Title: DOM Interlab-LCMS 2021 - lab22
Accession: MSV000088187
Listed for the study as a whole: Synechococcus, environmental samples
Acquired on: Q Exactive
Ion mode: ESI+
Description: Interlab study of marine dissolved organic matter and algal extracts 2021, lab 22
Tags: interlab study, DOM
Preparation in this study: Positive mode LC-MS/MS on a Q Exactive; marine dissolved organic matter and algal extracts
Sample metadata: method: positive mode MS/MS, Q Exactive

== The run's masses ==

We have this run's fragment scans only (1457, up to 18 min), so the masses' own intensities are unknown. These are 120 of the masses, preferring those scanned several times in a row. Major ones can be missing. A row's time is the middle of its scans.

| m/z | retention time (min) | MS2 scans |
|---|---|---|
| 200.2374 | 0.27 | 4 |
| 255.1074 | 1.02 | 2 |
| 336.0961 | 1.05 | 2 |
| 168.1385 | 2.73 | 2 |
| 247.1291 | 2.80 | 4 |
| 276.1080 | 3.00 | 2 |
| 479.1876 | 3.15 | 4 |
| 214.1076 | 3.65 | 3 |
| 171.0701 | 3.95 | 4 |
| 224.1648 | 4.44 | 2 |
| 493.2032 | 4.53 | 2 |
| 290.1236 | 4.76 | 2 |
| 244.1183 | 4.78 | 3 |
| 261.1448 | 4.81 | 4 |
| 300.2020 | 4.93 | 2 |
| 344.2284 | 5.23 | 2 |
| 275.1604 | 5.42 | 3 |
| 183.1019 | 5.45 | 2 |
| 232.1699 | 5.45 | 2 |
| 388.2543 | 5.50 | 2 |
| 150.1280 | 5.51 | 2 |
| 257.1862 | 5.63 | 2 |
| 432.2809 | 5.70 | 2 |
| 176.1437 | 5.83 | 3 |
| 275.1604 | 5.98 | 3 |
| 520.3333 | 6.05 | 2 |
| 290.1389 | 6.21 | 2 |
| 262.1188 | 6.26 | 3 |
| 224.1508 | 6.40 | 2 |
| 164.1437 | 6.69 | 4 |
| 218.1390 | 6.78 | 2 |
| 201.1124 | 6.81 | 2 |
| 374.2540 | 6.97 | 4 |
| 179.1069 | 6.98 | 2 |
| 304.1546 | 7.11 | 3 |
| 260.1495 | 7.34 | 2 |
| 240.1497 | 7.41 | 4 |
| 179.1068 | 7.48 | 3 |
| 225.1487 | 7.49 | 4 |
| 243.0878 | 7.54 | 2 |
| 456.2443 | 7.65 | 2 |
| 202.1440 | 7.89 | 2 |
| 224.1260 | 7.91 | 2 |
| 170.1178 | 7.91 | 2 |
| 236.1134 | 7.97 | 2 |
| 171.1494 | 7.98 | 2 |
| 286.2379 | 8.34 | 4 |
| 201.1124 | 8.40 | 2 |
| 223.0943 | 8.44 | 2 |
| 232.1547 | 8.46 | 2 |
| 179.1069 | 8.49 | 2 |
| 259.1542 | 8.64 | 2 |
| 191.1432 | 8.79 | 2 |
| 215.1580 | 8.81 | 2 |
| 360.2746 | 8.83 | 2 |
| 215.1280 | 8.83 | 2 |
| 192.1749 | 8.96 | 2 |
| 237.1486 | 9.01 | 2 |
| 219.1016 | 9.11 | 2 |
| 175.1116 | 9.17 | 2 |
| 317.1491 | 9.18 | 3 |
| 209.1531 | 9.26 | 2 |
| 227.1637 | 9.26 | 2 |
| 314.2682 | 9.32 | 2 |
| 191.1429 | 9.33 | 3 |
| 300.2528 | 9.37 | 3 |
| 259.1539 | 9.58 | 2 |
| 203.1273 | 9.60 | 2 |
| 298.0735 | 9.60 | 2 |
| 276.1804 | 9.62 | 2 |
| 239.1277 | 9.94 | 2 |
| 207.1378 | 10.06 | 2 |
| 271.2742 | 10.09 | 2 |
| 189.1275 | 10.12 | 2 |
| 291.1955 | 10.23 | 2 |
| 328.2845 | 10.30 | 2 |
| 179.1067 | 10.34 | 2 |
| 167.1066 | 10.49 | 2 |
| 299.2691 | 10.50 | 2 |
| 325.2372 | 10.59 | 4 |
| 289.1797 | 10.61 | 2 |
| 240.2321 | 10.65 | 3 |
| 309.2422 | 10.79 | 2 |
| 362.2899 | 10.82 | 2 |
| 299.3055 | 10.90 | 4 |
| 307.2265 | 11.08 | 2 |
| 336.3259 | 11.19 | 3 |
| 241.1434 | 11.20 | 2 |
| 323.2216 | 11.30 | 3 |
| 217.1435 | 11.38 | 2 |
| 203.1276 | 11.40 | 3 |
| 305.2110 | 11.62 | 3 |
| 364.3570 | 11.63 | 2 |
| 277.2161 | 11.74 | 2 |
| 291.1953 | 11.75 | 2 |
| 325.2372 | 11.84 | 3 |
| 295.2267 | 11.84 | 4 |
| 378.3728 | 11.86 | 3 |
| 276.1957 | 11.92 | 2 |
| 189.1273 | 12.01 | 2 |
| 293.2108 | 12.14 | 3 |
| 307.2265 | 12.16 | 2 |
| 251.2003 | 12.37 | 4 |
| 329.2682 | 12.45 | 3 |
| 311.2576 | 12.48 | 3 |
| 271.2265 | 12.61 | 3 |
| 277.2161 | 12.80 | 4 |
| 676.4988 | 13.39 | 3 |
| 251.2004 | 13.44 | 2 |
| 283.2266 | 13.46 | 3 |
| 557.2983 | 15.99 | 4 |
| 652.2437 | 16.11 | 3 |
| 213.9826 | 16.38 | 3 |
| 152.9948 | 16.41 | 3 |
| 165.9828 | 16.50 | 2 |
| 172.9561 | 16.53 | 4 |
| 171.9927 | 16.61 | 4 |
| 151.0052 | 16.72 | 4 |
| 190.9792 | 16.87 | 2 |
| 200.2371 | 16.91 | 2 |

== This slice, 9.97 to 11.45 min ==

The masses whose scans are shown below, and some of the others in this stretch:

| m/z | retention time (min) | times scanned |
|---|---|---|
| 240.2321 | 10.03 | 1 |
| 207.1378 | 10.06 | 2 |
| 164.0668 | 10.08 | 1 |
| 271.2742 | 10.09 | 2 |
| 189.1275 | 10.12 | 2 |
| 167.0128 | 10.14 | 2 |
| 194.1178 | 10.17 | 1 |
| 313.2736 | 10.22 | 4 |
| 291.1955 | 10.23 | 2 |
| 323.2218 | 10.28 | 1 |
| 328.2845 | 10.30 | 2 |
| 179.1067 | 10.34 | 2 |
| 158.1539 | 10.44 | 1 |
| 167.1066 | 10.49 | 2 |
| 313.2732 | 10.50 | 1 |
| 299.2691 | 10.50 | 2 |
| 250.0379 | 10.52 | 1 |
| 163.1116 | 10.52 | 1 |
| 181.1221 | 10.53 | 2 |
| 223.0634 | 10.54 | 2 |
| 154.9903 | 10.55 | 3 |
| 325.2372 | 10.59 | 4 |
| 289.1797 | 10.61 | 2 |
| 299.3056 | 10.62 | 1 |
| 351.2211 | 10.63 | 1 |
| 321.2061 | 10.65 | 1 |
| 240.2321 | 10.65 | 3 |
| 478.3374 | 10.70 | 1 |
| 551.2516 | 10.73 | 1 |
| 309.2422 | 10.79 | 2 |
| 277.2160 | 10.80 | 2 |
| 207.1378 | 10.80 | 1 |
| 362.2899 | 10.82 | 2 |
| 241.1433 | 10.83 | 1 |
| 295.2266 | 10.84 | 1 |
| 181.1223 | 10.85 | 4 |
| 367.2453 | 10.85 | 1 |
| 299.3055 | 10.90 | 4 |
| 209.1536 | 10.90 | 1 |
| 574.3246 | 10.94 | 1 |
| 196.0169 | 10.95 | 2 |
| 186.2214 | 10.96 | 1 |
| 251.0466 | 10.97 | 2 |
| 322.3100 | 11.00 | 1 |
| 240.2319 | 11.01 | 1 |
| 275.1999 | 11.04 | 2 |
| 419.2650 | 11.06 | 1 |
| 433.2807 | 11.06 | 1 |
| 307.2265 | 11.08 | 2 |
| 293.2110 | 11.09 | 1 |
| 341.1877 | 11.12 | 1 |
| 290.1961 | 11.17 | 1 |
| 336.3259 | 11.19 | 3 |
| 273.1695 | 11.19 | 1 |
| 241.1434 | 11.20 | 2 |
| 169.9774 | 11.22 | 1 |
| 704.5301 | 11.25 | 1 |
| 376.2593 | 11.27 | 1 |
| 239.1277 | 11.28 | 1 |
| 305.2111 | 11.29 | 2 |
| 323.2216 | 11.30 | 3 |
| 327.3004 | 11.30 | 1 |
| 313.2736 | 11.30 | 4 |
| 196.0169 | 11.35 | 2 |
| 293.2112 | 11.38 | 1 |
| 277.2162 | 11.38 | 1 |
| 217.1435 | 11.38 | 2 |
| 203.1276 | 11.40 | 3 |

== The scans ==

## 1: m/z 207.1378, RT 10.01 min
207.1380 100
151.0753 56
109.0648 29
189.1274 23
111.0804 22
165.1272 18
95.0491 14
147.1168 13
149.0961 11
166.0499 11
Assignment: The ion is C13H19O2+. Estimated probability 1.00.
Peak formulas, by exact mass: 207.1380 = C13H19O2+ (precursor); 189.1274 = C13H17O+ loss of H2O; 165.1272 = C11H17O+ loss of C2H2O; 151.0753 = C9H11O2+ loss of C4H8; 149.0961 = C10H13O+ loss of C3H6O; 147.1168 = C11H15+ loss of C2H4O2; 111.0804 = C7H11O+ loss of C6H8O; 109.0648 = C7H9O+ loss of C6H10O; 95.0491 = C6H7O+ loss of C7H12O

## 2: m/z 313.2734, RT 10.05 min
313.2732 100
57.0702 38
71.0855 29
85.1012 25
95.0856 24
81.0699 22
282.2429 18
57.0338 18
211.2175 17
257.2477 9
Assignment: The ion is C19H37O3+. Estimated probability 1.00. Class: Glycerolipids.
Peak formulas, by exact mass: 313.2732 = C19H37O3+ (precursor); 257.2477 = C16H33O2+ loss of C3H4O; 95.0856 = C7H11+; 85.1012 = C6H13+; 81.0699 = C6H9+; 71.0855 = C5H11+; 57.0702 = C4H9+; 57.0338 = C3H5O+

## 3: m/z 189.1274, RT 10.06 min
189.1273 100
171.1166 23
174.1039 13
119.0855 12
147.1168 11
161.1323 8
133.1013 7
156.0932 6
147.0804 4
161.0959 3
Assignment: The ion is C13H17O+. May be an in-source fragment. Estimated probability 1.00.
Peak formulas, by exact mass: 189.1273 = C13H17O+ (precursor); 174.1039 = C12H14O+•; 171.1166 = C13H15+ loss of H2O; 161.1323 = C12H17+ loss of CO; 161.0959 = C11H13O+ loss of C2H4; 156.0932 = C12H12+•; 147.1168 = C11H15+ loss of C2H2O; 147.0804 = C10H11O+ loss of C3H6; 133.1013 = C10H13+ loss of C3H4O; 119.0855 = C9H11+ loss of C4H6O

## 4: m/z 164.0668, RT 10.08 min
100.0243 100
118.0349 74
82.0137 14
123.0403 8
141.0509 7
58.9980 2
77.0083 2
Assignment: Probably not a sample metabolite as such: magnesium adduct ion, MgC6H10N3O+. Estimated probability 0.56.

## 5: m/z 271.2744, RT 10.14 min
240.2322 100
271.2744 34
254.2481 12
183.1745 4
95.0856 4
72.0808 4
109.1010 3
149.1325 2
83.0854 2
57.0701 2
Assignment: Likely formula C16H34N2O ([M+H]+, ion C16H35N2O+). Estimated probability 0.98.
Peak formulas, by exact mass: 271.2744 = C16H35N2O+ (precursor); 254.2481 = C16H32NO+ loss of NH3; 240.2322 = C15H30NO+ loss of CH5N; 183.1745 = C12H23O+ loss of C4H12N2; 95.0856 = C7H11+

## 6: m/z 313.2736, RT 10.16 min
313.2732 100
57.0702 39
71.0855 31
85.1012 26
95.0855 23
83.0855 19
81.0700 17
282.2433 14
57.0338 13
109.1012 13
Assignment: Probably MG 16:0, C19H38O4, as [M+H-H2O]+. Estimated probability 0.89.
Peak formulas, by exact mass: 313.2732 = C19H37O3+ (precursor); 109.1012 = C8H13+; 95.0855 = C7H11+; 85.1012 = C6H13+; 83.0855 = C6H11+; 81.0700 = C6H9+; 71.0855 = C5H11+; 57.0702 = C4H9+; 57.0338 = C3H5O+

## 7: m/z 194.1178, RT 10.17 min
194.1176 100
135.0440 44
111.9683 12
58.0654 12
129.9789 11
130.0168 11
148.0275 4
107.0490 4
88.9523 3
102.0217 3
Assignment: Best ion formula, uncertain: C11H16NO2+. This spectrum alone may not be enough to confirm it. Estimated probability 0.84.
Peak formulas, by exact mass: 194.1176 = C11H16NO2+ (precursor); 135.0440 = C8H7O2+ loss of C3H9N; 107.0490 = C7H7O+ loss of C4H9NO; 58.0654 = C3H8N+ loss of C8H8O2
Structure candidates for C11H16NO2 [M]+, most likely first: (4-carboxyphenyl)methyl-trimethylazanium, C[N+](C)(C)Cc1ccc(C(=O)O)cc1, p=41%; (3-carboxyphenyl)methyl-trimethylazanium, C[N+](C)(C)Cc1cccc(C(=O)O)c1, p=4%; none of these, p=55%

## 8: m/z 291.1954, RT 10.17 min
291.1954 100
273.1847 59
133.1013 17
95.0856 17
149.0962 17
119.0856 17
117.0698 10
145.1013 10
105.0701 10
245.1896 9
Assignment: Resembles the [M+H-2H2O]+ spectrum of FA 18:2;O3 (m/z 293.2111); the precursor differs by -H2. That gives C18H27O3+. Treat the relationship as a lead only.
Peak formulas, by exact mass: 291.1954 = C18H27O3+ (precursor); 273.1847 = C18H25O2+ loss of H2O; 245.1896 = C17H25O+ loss of CH2O2; 149.0962 = C10H13O+ loss of C8H14O2; 145.1013 = C11H13+ loss of C7H14O3; 133.1013 = C10H13+ loss of C8H14O3; 119.0856 = C9H11+ loss of C9H16O3; 117.0698 = C9H9+ loss of C9H18O3; 105.0701 = C8H9+ loss of C10H18O3; 95.0856 = C7H11+ loss of C11H16O3

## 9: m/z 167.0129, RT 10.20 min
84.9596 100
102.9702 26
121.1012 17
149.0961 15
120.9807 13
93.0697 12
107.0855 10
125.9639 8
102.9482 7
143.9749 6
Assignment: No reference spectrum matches. Formula: undetermined.

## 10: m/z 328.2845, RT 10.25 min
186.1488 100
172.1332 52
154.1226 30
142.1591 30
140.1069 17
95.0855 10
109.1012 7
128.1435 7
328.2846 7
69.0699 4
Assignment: The ion is C19H38NO3+. Estimated probability 0.99.
Peak formulas, by exact mass: 328.2846 = C19H38NO3+ (precursor); 186.1488 = C10H20NO2+ loss of C9H18O; 172.1332 = C9H18NO2+ loss of C10H20O; 154.1226 = C9H16NO+ loss of C10H22O2; 142.1591 = C9H20N+ loss of C10H18O3; 140.1069 = C8H14NO+ loss of C11H24O2; 128.1435 = C8H18N+; 109.1012 = C8H13+; 95.0855 = C7H11+; 69.0699 = C5H9+

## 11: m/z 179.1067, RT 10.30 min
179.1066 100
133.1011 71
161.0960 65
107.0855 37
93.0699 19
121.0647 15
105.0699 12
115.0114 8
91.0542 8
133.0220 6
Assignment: The ion is C11H15O2+. Estimated probability 1.00.
Peak formulas, by exact mass: 179.1066 = C11H15O2+ (precursor); 161.0960 = C11H13O+ loss of H2O; 133.1011 = C10H13+ loss of CH2O2; 121.0647 = C8H9O+ loss of C3H6O; 107.0855 = C8H11+ loss of C3H4O2; 105.0699 = C8H9+ loss of C3H6O2; 93.0699 = C7H9+ loss of C4H6O2; 91.0542 = C7H7+ loss of C4H8O2

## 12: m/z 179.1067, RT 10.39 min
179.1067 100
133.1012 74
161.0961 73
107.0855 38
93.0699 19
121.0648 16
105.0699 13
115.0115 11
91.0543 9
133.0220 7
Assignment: The ion is C11H15O2+. Estimated probability 1.00.
Peak formulas, by exact mass: 179.1067 = C11H15O2+ (precursor); 161.0961 = C11H13O+ loss of H2O; 133.1012 = C10H13+ loss of CH2O2; 121.0648 = C8H9O+ loss of C3H6O; 107.0855 = C8H11+ loss of C3H4O2; 105.0699 = C8H9+ loss of C3H6O2; 93.0699 = C7H9+ loss of C4H6O2; 91.0543 = C7H7+ loss of C4H8O2

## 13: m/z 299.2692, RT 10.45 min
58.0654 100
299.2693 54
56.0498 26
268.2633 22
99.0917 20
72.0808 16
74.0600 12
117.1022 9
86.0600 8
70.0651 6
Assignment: The ion is C17H35N2O2+. Estimated probability 0.96.
Peak formulas, by exact mass: 299.2693 = C17H35N2O2+ (precursor); 117.1022 = C5H13N2O+ loss of C12H22O; 99.0917 = C5H11N2+; 86.0600 = C4H8NO+; 74.0600 = C3H8NO+; 72.0808 = C4H10N+; 70.0651 = C4H8N+; 58.0654 = C3H8N+; 56.0498 = C3H6N+

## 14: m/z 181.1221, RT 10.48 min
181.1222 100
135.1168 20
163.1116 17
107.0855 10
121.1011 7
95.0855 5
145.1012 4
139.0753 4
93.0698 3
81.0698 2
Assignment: Level 2: Dihydroactinidiolide | C11H16O2 | [M+H]+ | CC1(C)CCCC2(C)OC(=O)C=C12. (Organoheterocyclic compounds / Benzofurans).
Peak formulas, by exact mass: 181.1222 = C11H17O2+ (precursor); 163.1116 = C11H15O+ loss of H2O; 145.1012 = C11H13+ loss of 2 H2O; 139.0753 = C8H11O2+ loss of C3H6; 135.1168 = C10H15+ loss of CH2O2; 121.1011 = C9H13+ loss of C2H4O2; 107.0855 = C8H11+ loss of C3H6O2; 95.0855 = C7H11+ loss of C4H6O2; 93.0698 = C7H9+ loss of C4H8O2; 81.0698 = C6H9+ loss of C5H8O2

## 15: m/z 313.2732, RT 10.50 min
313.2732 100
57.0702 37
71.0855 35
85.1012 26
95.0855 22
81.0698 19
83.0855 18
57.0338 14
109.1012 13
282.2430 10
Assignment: The ion is C19H37O3+. Estimated probability 1.00. Class: Glycerolipids.
Peak formulas, by exact mass: 313.2732 = C19H37O3+ (precursor); 109.1012 = C8H13+; 95.0855 = C7H11+; 85.1012 = C6H13+; 83.0855 = C6H11+; 81.0698 = C6H9+; 71.0855 = C5H11+; 57.0702 = C4H9+; 57.0338 = C3H5O+

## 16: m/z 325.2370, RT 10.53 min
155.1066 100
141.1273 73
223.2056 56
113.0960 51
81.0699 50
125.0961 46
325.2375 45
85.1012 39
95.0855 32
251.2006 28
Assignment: The ion is C19H33O4+. Estimated probability 0.99.
Peak formulas, by exact mass: 325.2375 = C19H33O4+ (precursor); 251.2006 = C16H27O2+ loss of C3H6O2; 223.2056 = C15H27O+ loss of C4H6O3; 155.1066 = C9H15O2+ loss of C10H18O2; 141.1273 = C9H17O+ loss of C10H16O3; 125.0961 = C8H13O+; 113.0960 = C7H13O+; 95.0855 = C7H11+; 85.1012 = C6H13+; 81.0699 = C6H9+

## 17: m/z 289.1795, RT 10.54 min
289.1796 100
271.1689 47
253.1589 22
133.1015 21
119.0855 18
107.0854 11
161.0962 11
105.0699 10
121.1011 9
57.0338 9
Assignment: The ion is C18H25O3+. Estimated probability 1.00.
Peak formulas, by exact mass: 289.1796 = C18H25O3+ (precursor); 271.1689 = C18H23O2+ loss of H2O; 253.1589 = C18H21O+ loss of 2 H2O; 161.0962 = C11H13O+ loss of C7H12O2; 133.1015 = C10H13+ loss of C8H12O3; 121.1011 = C9H13+ loss of C9H12O3; 119.0855 = C9H11+ loss of C9H14O3; 107.0854 = C8H11+ loss of C10H14O3; 105.0699 = C8H9+ loss of C10H16O3; 57.0338 = C3H5O+

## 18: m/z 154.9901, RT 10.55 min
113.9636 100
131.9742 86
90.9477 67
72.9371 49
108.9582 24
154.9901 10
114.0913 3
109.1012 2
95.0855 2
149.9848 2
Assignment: Likely inorganic or metal-containing ion. Estimated probability 0.80.

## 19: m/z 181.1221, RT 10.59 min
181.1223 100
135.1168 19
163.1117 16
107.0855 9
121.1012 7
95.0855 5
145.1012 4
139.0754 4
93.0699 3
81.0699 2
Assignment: Putatively Dihydroactinidiolide (C11H16O2, [M+H]+): CC1(C)CCCC2(C)OC(=O)C=C12 Stereochemistry is not determined. (Organoheterocyclic compounds / Benzofurans).
Peak formulas, by exact mass: 181.1223 = C11H17O2+ (precursor); 163.1117 = C11H15O+ loss of H2O; 145.1012 = C11H13+ loss of 2 H2O; 139.0754 = C8H11O2+ loss of C3H6; 135.1168 = C10H15+ loss of CH2O2; 121.1012 = C9H13+ loss of C2H4O2; 107.0855 = C8H11+ loss of C3H6O2; 95.0855 = C7H11+ loss of C4H6O2; 93.0699 = C7H9+ loss of C4H8O2; 81.0699 = C6H9+ loss of C5H8O2

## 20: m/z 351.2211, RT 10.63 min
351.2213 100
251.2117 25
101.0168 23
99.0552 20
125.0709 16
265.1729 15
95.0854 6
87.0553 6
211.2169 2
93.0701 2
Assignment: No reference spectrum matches. Candidate ion formulas, none certain: C18H31N4OS+ 0.26. Fragments with one fitting formula: 125.0709 C6H9N2O+, 99.0552 C4H7N2O+, 95.0854 C7H11+, 93.0701 C7H9+, 87.0553 C3H7N2O+.

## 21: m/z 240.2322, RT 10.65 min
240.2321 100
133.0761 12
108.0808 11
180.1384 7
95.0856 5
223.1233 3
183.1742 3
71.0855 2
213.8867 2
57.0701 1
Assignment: Best ion formula, uncertain: C15H30NO+. This spectrum alone may not be enough to confirm it.

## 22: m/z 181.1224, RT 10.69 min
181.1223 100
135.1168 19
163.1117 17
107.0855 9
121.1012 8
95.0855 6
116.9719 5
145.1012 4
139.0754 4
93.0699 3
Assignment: Putatively Dihydroactinidiolide (C11H16O2, [M+H]+): CC1(C)CCCC2(C)OC(=O)C=C12. Belongs to Organoheterocyclic compounds > Benzofurans.
Peak formulas, by exact mass: 181.1223 = C11H17O2+ (precursor); 163.1117 = C11H15O+ loss of H2O; 145.1012 = C11H13+ loss of 2 H2O; 139.0754 = C8H11O2+ loss of C3H6; 135.1168 = C10H15+ loss of CH2O2; 121.1012 = C9H13+ loss of C2H4O2; 107.0855 = C8H11+ loss of C3H6O2; 95.0855 = C7H11+ loss of C4H6O2; 93.0699 = C7H9+ loss of C4H8O2

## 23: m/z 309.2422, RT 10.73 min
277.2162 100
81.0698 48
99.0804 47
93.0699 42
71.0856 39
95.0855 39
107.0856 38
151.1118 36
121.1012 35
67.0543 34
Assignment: Probably FA 18:3;O methyl ester, C19H32O3, as [M+H]+. Estimated probability 0.73.
Peak formulas, by exact mass: 277.2162 = C18H29O2+ loss of CH4O; 151.1118 = C10H15O+ loss of C9H18O2; 121.1012 = C9H13+ loss of C10H20O3; 107.0856 = C8H11+; 99.0804 = C6H11O+; 95.0855 = C7H11+; 93.0699 = C7H9+; 81.0698 = C6H9+; 71.0856 = C5H11+; 67.0543 = C5H7+

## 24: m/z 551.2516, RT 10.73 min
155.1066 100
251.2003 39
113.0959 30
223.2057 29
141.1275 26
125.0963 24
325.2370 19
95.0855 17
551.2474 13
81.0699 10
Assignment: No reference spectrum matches. Candidate ion formulas, none certain: C28H39O11+ 0.15. Fragments with one fitting formula: 155.1066 C9H15O2+, 141.1275 C9H17O+, 125.0963 C8H13O+, 95.0855 C7H11+, 81.0699 C6H9+.

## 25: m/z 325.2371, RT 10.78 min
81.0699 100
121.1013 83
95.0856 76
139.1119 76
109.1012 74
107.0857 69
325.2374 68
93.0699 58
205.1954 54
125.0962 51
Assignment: The ion is C19H33O4+. Estimated probability 0.99.
Peak formulas, by exact mass: 325.2374 = C19H33O4+ (precursor); 205.1954 = C15H25+ loss of C4H8O4; 139.1119 = C9H15O+ loss of C10H18O3; 125.0962 = C8H13O+; 121.1013 = C9H13+; 109.1012 = C8H13+; 107.0857 = C8H11+; 95.0856 = C7H11+; 93.0699 = C7H9+; 81.0699 = C6H9+

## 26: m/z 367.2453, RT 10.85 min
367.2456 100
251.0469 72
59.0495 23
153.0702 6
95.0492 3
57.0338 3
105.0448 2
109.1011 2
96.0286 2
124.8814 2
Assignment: The ion is C19H36NaO5+. This ion alone may not settle the call.

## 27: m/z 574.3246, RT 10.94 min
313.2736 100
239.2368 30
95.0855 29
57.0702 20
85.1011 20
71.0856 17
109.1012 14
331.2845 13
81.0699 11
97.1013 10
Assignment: A weak lead: SQMG 16:0, C25H48O11S, [M+NH4]+. Estimated probability 0.58.
Peak formulas, by exact mass: 331.2845 = C19H39O4+; 313.2736 = C19H37O3+; 239.2368 = C16H31O+; 109.1012 = C8H13+; 97.1013 = C7H13+; 95.0855 = C7H11+; 85.1011 = C6H13+; 81.0699 = C6H9+; 71.0856 = C5H11+; 57.0702 = C4H9+

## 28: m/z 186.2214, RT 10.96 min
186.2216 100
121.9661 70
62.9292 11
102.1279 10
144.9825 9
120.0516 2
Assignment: Best ion formula, uncertain: C12H28N+.

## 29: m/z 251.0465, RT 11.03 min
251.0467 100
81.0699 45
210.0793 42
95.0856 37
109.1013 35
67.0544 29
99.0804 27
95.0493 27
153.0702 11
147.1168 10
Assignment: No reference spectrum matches. Formula: undetermined. Losses from the precursor: H3PO4 to 153.0702. Fragments with one fitting formula: 95.0493 C6H7O+, 81.0699 C6H9+, 67.0544 C5H7+.

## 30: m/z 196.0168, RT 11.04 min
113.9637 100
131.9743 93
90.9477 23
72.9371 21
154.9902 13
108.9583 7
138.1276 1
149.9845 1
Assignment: Likely inorganic or metal-containing ion. Estimated probability 0.80.

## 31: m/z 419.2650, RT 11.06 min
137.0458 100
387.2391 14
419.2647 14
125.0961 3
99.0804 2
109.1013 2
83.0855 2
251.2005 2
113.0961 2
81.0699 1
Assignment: Likely formula C22H34N4O4 ([M+H]+, ion C22H35N4O4+). Estimated probability 0.87.
Peak formulas, by exact mass: 419.2647 = C22H35N4O4+ (precursor); 387.2391 = C21H31N4O3+ loss of CH4O; 137.0458 = C5H5N4O+

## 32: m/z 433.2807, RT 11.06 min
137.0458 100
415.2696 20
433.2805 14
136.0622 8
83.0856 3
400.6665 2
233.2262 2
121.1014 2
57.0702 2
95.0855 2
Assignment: Best ion formula, uncertain: C23H37N4O4+. Estimated probability 0.61.
Peak formulas, by exact mass: 433.2805 = C23H37N4O4+ (precursor); 415.2696 = C23H35N4O3+ loss of H2O; 137.0458 = C5H5N4O+

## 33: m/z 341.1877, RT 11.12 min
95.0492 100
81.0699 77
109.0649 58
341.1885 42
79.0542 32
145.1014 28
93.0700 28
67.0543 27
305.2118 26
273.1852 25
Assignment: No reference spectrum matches. Candidate ion formulas, none certain: C18H30O4P+ 0.56. If right, neutral C18H29O4P, [M+H]+. Under C18H30O4P+: assigned product ions: 145.1014 C11H13+, 109.0649 C7H9O+, 95.0492 C6H7O+, 93.0700 C7H9+, 81.0699 C6H9+, 79.0542 C6H7+, 67.0543 C5H7+.

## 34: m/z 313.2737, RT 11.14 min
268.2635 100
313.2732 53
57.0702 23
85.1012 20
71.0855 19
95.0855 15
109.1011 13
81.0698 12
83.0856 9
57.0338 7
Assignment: The ion is C19H37O3+. Estimated probability 1.00.
Peak formulas, by exact mass: 313.2732 = C19H37O3+ (precursor); 109.1011 = C8H13+; 95.0855 = C7H11+; 85.1012 = C6H13+; 83.0856 = C6H11+; 81.0698 = C6H9+; 71.0855 = C5H11+; 57.0702 = C4H9+; 57.0338 = C3H5O+

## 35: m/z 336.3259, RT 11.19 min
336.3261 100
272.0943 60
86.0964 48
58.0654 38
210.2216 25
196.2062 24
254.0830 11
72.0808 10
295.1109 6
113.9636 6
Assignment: Best ion formula, uncertain: C22H42NO+. Estimated probability 0.89.
Peak formulas, by exact mass: 336.3261 = C22H42NO+ (precursor); 210.2216 = C14H28N+ loss of C8H14O; 196.2062 = C13H26N+ loss of C9H16O; 86.0964 = C5H12N+; 72.0808 = C4H10N+; 58.0654 = C3H8N+

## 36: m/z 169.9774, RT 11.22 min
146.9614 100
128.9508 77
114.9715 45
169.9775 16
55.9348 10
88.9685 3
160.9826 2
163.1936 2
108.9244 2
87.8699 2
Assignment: Likely inorganic or metal-containing ion. Estimated probability 0.80.

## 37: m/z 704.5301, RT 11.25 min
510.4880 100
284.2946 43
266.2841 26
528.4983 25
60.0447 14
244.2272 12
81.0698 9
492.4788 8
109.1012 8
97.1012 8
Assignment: Tentatively Alpha-Galactouronosylceramide II, CCCCCCCCCCCCCCCC(O)C(COC1OC(C(=O)O)C(O)C(O)C1O)NC(=O)C(O)CCCCCCCCCCCC or a related isomer (C38H73NO10, [M+H]+). Estimated probability 0.69. Class: Sphingolipids.
Peak formulas, by exact mass: 528.4983 = C32H66NO4+ loss of C6H8O6; 510.4880 = C32H64NO3+ loss of C6H10O7; 492.4788 = C32H62NO2+; 284.2946 = C18H38NO+; 266.2841 = C18H36N+; 244.2272 = C14H30NO2+; 109.1012 = C8H13+; 97.1012 = C7H13+; 81.0698 = C6H9+; 60.0447 = C2H6NO+

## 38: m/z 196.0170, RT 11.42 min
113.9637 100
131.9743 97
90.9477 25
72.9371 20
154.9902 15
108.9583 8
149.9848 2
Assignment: Likely inorganic or metal-containing ion. Estimated probability 0.80.

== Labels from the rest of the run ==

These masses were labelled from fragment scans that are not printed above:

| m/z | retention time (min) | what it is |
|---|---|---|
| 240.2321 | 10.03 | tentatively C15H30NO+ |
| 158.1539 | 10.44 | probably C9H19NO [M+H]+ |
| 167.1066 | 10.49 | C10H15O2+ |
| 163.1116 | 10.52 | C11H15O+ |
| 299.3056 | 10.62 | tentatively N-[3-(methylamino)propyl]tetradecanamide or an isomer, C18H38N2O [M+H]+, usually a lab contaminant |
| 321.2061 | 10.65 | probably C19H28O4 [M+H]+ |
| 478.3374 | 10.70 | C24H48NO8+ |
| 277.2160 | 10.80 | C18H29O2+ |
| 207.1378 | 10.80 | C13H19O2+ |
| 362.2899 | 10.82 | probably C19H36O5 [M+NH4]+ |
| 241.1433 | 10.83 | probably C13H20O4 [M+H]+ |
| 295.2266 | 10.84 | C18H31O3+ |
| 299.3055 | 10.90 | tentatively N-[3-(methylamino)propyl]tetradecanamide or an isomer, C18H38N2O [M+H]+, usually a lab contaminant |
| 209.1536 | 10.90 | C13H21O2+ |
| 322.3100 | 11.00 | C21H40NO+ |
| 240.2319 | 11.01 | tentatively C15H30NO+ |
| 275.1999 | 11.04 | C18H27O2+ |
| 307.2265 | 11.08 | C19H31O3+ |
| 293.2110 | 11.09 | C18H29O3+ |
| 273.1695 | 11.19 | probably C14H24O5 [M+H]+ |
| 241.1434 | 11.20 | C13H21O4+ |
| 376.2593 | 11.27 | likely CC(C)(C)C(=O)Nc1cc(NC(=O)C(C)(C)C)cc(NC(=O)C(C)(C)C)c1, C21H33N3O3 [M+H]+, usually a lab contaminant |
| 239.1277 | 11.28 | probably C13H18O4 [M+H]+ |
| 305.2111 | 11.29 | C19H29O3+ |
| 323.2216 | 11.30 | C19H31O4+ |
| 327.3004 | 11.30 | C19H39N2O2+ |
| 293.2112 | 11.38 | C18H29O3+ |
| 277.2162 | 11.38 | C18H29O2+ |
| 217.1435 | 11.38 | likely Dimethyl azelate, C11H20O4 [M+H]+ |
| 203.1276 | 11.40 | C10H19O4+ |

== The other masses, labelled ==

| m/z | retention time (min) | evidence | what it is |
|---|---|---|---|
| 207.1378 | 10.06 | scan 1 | C13H19O2+ |
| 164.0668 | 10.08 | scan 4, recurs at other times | probably a magnesium adduct ion (perhaps background, or a peak's tail) |
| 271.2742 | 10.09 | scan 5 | probably C16H34N2O [M+H]+ |
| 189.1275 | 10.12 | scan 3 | C13H17O+ |
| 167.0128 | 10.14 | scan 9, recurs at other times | unknown (perhaps background, or a peak's tail) |
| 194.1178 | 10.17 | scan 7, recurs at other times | tentatively C11H16NO2+ (perhaps background, or a peak's tail) |
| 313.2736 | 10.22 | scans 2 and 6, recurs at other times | likely MG 16:0, C19H38O4 [M+H-H2O]+ (perhaps background, or a peak's tail) |
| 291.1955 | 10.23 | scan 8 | C18H27O3+ |
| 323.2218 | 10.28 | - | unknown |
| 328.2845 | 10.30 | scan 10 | C19H38NO3+ |
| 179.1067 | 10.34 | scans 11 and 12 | C11H15O2+ |
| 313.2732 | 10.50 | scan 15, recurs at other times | C19H37O3+ (perhaps background, or a peak's tail) |
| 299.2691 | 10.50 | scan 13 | C17H35N2O2+ |
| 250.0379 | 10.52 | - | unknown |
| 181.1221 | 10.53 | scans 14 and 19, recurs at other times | putatively Dihydroactinidiolide, C11H16O2 [M+H]+ (perhaps background, or a peak's tail) |
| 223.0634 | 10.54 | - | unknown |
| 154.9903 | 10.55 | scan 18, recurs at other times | probably an inorganic or metal-containing ion (perhaps background, or a peak's tail) |
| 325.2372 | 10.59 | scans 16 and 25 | C19H33O4+ |
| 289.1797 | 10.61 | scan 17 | C18H25O3+ |
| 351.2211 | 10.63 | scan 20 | unknown |
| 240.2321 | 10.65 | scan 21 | tentatively C15H30NO+ |
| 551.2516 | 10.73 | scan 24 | unknown |
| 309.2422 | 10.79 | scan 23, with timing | likely FA 18:3;O methyl ester, C19H32O3 [M+H]+, though it may just be [M+H-2H2O]+ of the molecule that gives 362.2899 (C19H36O5) |
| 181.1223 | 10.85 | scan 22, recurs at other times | putatively Dihydroactinidiolide, C11H16O2 [M+H]+ (perhaps background, or a peak's tail) |
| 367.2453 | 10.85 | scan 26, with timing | probably [M+Na]+ of the molecule that gives 362.2899 (C19H36O5) |
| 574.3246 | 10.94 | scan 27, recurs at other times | tentatively SQMG 16:0, C25H48O11S [M+NH4]+ (perhaps background, or a peak's tail) |
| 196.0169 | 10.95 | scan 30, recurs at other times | probably an inorganic or metal-containing ion (perhaps background, or a peak's tail) |
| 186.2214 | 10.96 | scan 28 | tentatively C12H28N+ |
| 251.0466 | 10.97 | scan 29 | unknown |
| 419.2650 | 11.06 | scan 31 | probably C22H34N4O4 [M+H]+ |
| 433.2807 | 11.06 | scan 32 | tentatively C23H37N4O4+ |
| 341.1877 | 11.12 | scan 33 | unknown |
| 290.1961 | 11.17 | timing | probably [M+NH4]+ of the molecule that gives 273.1695 (C14H24O5) |
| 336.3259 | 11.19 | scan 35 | tentatively C22H42NO+ |
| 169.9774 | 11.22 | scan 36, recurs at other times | probably an inorganic or metal-containing ion (perhaps background, or a peak's tail) |
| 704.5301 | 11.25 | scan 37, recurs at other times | tentatively Alpha-Galactouronosylceramide II or an isomer, C38H73NO10 [M+H]+ (perhaps background, or a peak's tail) |
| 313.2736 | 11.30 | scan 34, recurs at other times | C19H37O3+ (perhaps background, or a peak's tail) |
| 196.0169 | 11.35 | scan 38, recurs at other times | probably an inorganic or metal-containing ion (perhaps background, or a peak's tail) |

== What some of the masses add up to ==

- At 10.82 min, 2 masses probably come from one molecule, C19H36O5: 362.2899 [M+NH4]+ and 367.2453 [M+Na]+.
- At 11.19 min, 2 masses probably come from one molecule, C14H24O5: 273.1695 [M+H]+ and 290.1961 [M+NH4]+.